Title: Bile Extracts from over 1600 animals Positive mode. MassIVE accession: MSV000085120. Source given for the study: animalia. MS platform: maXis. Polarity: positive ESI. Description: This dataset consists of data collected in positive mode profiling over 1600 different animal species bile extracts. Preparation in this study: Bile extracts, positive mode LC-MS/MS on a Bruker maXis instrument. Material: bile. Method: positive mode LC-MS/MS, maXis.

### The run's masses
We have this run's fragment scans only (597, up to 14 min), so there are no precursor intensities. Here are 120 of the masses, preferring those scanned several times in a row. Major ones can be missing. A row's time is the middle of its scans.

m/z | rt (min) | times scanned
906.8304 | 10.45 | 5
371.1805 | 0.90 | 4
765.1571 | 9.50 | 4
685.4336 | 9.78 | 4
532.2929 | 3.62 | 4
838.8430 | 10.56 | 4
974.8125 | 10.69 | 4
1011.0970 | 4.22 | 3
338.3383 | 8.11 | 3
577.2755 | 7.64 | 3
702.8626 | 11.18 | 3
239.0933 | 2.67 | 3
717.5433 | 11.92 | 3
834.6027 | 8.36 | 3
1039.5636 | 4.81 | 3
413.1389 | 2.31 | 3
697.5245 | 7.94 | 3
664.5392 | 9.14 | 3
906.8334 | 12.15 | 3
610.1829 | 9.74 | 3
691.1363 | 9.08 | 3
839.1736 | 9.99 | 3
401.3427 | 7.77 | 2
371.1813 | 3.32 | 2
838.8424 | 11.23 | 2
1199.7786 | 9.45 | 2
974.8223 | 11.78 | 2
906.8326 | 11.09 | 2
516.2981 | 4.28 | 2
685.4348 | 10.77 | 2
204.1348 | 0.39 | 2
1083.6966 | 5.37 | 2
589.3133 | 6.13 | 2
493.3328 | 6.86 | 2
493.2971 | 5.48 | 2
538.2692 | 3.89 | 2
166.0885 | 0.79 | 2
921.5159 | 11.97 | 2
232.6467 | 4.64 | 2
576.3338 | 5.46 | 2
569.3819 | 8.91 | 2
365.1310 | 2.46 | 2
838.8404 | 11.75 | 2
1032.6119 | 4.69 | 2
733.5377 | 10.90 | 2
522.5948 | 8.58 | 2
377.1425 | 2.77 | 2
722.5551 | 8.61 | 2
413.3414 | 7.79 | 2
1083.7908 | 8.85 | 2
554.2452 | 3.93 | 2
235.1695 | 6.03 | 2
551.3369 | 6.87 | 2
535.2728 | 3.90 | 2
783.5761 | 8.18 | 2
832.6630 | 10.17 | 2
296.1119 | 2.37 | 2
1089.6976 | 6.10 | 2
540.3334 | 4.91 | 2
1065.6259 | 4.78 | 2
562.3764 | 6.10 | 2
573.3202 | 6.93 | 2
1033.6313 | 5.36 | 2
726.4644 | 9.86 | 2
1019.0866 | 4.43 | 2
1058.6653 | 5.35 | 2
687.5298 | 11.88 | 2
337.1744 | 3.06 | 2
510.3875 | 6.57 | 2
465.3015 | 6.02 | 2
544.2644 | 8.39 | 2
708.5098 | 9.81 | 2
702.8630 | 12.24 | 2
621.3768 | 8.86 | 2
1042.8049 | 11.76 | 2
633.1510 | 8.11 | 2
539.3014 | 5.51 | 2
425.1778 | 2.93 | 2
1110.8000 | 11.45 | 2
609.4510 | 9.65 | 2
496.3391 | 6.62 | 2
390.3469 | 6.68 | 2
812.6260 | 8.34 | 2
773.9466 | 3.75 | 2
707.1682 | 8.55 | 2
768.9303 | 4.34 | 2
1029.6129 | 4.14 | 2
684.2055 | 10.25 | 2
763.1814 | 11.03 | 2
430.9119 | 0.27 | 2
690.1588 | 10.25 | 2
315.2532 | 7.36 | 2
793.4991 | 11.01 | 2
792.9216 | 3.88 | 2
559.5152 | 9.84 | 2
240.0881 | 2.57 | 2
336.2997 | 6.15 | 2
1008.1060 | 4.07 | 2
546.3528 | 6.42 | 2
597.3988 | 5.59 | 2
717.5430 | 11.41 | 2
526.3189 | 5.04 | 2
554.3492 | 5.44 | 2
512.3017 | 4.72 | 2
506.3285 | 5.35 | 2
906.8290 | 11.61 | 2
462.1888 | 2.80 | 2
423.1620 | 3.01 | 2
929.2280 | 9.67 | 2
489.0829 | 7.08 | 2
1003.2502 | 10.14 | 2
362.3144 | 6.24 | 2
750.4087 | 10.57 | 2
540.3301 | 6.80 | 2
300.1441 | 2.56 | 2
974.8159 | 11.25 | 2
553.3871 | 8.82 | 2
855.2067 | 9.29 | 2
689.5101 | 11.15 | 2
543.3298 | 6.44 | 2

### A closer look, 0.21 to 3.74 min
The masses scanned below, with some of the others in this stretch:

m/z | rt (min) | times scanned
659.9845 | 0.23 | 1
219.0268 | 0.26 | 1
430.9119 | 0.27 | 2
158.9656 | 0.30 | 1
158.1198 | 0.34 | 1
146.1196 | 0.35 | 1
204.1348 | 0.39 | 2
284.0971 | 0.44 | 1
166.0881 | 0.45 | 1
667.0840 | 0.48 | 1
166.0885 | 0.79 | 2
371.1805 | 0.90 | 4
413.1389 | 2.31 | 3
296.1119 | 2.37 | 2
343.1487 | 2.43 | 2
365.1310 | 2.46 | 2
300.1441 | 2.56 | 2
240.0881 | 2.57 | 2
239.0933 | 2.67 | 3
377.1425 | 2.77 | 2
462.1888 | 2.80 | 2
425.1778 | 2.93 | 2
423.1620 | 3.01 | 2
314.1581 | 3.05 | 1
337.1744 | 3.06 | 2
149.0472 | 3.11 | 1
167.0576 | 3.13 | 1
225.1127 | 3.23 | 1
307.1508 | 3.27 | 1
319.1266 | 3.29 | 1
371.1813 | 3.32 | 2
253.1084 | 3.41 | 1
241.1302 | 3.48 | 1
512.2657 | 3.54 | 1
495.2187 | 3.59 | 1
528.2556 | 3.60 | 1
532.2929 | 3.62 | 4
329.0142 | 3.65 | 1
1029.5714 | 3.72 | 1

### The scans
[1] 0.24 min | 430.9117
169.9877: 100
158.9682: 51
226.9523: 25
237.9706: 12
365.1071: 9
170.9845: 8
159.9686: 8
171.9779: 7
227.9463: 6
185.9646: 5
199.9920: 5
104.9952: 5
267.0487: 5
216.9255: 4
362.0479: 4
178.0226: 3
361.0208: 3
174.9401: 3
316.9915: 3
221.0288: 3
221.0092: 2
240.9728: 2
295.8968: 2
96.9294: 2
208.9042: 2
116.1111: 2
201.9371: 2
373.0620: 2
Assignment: Reads as salt cluster ion. This scan alone may not settle the call.

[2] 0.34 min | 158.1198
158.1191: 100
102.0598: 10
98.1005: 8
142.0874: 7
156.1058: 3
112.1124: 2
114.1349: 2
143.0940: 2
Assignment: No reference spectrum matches. No formula scored well. Precursor loses C2H4O2 to 98.1005. Fragments with one fitting formula: 112.1124 C7H14N+.

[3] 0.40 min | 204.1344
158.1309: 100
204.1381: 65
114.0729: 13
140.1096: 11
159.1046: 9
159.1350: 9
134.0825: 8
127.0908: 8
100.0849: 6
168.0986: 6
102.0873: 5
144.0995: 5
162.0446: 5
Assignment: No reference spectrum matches. Formula candidates: C8H18N3O3+ 0.17. Precursor loses CH2O2 to 158.1309.

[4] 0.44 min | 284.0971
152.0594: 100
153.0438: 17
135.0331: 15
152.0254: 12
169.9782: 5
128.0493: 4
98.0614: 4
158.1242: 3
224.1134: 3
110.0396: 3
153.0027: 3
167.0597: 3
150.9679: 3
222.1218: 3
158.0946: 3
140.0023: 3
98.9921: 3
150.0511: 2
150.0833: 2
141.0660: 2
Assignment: Likely formula C10H13N5O5 ([M+H]+, ion C10H14N5O5+). Class: Purine nucleosides.
Chance of each structure for C10H13N5O5 [M+H]+:
- Guanosine, Nc1nc2c(ncn2C2OC(CO)C(O)C2O)c(=O)[nH]1 42%
- something else 58%

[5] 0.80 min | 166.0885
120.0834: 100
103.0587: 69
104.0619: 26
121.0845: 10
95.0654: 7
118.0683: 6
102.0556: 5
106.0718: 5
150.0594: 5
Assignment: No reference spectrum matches. Formula candidates: C6H16NO2S+ 0.72. The first would be C6H15NO2S as [M+H]+. Precursor loses CH2O2 to 120.0834.

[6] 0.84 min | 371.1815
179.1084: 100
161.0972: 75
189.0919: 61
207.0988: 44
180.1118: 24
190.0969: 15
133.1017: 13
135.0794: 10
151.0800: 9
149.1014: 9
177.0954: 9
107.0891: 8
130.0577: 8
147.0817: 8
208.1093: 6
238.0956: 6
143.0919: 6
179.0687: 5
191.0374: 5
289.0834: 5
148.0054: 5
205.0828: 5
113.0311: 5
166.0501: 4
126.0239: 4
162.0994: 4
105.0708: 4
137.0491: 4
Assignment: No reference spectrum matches. No formula scored well. Fragments with one fitting formula: 143.0919 C5H11N4O+, 133.1017 C10H13+.

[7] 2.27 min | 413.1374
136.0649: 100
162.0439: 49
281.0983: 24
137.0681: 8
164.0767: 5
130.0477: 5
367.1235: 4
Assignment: [M+H]+ of C15H20N6O8, probably N6-Threonylcarbamoyladenosine, CC(O)C(NC(=O)Nc1ncnc2c1ncn2C1OC(CO)C(O)C1O)C(=O)O. Class: Purine nucleosides.
Chance of each structure for C15H20N6O8 [M+H]+:
- N6-Threonylcarbamoyladenosine, CC(O)C(NC(=O)Nc1ncnc2c1ncn2C1OC(CO)C(O)C1O)C(=O)O 74%
- something else 26%

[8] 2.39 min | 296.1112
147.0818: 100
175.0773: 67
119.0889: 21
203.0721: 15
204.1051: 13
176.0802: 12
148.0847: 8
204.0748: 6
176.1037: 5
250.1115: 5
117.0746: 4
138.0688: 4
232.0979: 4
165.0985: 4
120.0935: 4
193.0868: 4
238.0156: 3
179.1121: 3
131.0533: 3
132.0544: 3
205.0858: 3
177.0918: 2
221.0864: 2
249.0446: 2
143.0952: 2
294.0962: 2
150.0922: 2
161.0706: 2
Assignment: The ion is C14H18NO6+. Class: Carboxylic acids and derivatives.

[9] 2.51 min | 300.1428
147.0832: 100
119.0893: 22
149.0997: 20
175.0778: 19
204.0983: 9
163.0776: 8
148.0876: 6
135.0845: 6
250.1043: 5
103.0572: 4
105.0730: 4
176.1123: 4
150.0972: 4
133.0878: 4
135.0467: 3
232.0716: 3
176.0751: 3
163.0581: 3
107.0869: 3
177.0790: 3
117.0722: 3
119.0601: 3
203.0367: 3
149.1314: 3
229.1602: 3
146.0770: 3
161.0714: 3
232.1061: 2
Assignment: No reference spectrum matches. Formula candidates: C18H22NOS+ 0.14.

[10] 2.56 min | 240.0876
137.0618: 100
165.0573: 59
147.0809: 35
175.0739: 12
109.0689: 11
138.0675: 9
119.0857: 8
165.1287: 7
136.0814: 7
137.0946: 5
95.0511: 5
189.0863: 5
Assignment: Tentative composition C11H14NO5+. Another ion of the same compound would help confirm this.

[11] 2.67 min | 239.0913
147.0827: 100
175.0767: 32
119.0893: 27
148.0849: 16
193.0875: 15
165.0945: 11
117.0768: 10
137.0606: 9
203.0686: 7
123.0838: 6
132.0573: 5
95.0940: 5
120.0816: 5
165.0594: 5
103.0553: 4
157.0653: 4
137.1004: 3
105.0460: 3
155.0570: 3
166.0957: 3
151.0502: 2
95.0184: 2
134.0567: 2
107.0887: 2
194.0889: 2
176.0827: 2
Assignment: The ion is C12H15O5+. This scan alone may not settle the call. Much of the strong signal is not assigned to this ion.

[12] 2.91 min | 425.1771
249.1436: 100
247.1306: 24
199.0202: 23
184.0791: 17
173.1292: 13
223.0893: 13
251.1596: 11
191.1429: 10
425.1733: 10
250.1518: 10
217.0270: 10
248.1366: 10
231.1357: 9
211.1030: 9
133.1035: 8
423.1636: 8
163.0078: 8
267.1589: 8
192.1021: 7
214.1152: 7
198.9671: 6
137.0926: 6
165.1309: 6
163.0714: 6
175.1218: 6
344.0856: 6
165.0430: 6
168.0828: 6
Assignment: The ion is C19H30NaO9+. Another ion of the same compound would help confirm this. Much of the strong signal is not assigned to this ion.

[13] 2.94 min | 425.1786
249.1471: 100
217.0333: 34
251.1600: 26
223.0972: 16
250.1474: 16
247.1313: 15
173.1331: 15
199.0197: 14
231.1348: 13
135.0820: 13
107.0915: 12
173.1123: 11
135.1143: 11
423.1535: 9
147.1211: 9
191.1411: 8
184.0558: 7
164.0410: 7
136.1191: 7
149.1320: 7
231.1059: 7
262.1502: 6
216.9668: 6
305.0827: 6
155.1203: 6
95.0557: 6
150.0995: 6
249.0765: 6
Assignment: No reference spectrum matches. No formula scored well. Precursor loses C6H8O6 to 249.1471. Fragments with one fitting formula: 135.0820 C9H11O+.

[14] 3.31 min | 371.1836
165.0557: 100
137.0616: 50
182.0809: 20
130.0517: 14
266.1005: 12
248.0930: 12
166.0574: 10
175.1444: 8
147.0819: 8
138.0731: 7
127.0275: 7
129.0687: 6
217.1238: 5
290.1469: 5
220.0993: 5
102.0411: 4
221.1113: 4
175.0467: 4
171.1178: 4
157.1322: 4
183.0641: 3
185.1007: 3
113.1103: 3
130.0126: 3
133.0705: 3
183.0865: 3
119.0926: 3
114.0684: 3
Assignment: Tentative composition C22H27O5+.

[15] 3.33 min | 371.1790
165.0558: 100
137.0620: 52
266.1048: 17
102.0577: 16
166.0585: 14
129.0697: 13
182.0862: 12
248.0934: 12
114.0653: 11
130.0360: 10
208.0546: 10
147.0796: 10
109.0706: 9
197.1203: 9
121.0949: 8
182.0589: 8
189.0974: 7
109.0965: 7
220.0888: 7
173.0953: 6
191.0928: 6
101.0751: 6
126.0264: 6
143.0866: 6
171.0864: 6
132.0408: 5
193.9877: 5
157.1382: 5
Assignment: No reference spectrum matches. No formula scored well. Fragments with one fitting formula: 143.0866 C11H11+, 114.0653 C4H8N3O+.

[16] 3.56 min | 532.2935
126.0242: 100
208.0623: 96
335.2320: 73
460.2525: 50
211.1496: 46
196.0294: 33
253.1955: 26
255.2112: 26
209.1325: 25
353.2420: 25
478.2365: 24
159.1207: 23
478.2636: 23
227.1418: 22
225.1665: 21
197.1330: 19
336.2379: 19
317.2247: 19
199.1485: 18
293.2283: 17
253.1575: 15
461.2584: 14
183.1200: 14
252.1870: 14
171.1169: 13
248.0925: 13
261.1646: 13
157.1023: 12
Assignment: Likely formula C26H45NO8S ([M+H]+, ion C26H46NO8S+). Class: Steroids and steroid derivatives.

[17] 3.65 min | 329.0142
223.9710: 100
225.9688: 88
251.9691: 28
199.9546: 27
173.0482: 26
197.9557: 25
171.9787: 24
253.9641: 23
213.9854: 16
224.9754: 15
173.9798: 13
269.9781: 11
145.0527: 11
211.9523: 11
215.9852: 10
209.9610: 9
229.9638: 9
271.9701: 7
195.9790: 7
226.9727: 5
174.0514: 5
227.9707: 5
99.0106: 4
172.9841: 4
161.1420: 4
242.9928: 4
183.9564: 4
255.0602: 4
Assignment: Tentative composition C12H14BrN2O4+.
Chance of each structure for C12H13BrN2O4 [M+H]+:
- CC(=O)NC(CC(=O)c1ccc(Br)cc1N)C(=O)O (in silico) 13%
- 2-acetamido-4-(2-amino-5-bromophenyl)-4-oxobutanoic acid, CC(=O)NC(CC(=O)c1cc(Br)ccc1N)C(=O)O 9%
- something else 78%

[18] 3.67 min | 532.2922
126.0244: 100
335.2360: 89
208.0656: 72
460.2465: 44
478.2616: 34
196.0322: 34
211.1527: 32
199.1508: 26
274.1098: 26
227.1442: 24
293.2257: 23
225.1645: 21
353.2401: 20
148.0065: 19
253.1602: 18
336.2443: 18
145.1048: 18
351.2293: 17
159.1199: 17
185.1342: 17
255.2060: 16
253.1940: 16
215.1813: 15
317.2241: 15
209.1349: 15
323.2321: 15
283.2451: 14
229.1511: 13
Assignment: Tentative composition C26H46NO8S+.
Chance of each structure for C26H45NO8S [M+H]+:
- CC(CCC(=O)NCCS(=O)(=O)O)C1CCC2(O)C3C(O)CC4CC(O)CC(O)C4(C)C3CCC12C 10%
- CC(CCC(=O)NCCS(=O)(=O)O)C1CCC2C3C(O)CC4C(O)C(O)CCC4(C)C3CC(O)C12C 10%
- something else 80%

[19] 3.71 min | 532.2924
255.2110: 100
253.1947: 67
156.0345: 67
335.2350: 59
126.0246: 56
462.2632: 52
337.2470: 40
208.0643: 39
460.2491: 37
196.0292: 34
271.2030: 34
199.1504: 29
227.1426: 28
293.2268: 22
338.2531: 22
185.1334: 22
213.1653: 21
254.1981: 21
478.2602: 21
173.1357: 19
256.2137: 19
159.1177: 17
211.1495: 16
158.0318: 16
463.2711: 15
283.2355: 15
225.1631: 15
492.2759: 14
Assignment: Likely formula C26H45NO8S ([M+H]+, ion C26H46NO8S+). Class: Steroids and steroid derivatives.

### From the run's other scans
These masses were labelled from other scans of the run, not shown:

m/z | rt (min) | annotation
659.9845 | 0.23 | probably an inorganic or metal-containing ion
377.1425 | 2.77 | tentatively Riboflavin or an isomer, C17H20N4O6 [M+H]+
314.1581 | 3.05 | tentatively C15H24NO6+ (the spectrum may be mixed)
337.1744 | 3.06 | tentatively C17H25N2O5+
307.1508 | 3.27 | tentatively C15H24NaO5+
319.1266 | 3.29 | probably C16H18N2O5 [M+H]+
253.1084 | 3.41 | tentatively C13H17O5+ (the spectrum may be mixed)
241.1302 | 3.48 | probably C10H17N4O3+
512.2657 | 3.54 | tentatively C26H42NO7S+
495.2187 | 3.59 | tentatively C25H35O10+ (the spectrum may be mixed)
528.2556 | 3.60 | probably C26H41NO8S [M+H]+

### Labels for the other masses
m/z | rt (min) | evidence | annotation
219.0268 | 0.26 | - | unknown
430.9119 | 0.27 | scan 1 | probably a salt cluster ion
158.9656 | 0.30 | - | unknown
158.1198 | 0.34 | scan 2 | unknown
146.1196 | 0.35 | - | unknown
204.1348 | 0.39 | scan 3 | unknown
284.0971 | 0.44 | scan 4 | probably C10H13N5O5 [M+H]+
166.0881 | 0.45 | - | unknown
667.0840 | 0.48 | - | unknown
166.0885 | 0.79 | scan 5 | unknown
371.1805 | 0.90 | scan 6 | unknown
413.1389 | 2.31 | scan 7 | likely N6-Threonylcarbamoyladenosine, C15H20N6O8 [M+H]+
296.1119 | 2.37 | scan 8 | C14H18NO6+
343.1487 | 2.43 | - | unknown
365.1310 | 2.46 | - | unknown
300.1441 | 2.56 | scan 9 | unknown
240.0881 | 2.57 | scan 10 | tentatively C11H14NO5+
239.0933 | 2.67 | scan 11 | probably C12H15O5+ (the spectrum may be mixed)
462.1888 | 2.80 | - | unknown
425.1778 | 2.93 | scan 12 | probably C19H30NaO9+ (the spectrum may be mixed)
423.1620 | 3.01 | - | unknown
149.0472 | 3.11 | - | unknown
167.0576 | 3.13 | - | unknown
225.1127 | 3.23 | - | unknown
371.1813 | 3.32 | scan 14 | tentatively C22H27O5+
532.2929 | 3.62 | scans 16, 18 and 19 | probably C26H45NO8S [M+H]+
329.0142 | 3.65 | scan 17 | tentatively C12H14BrN2O4+
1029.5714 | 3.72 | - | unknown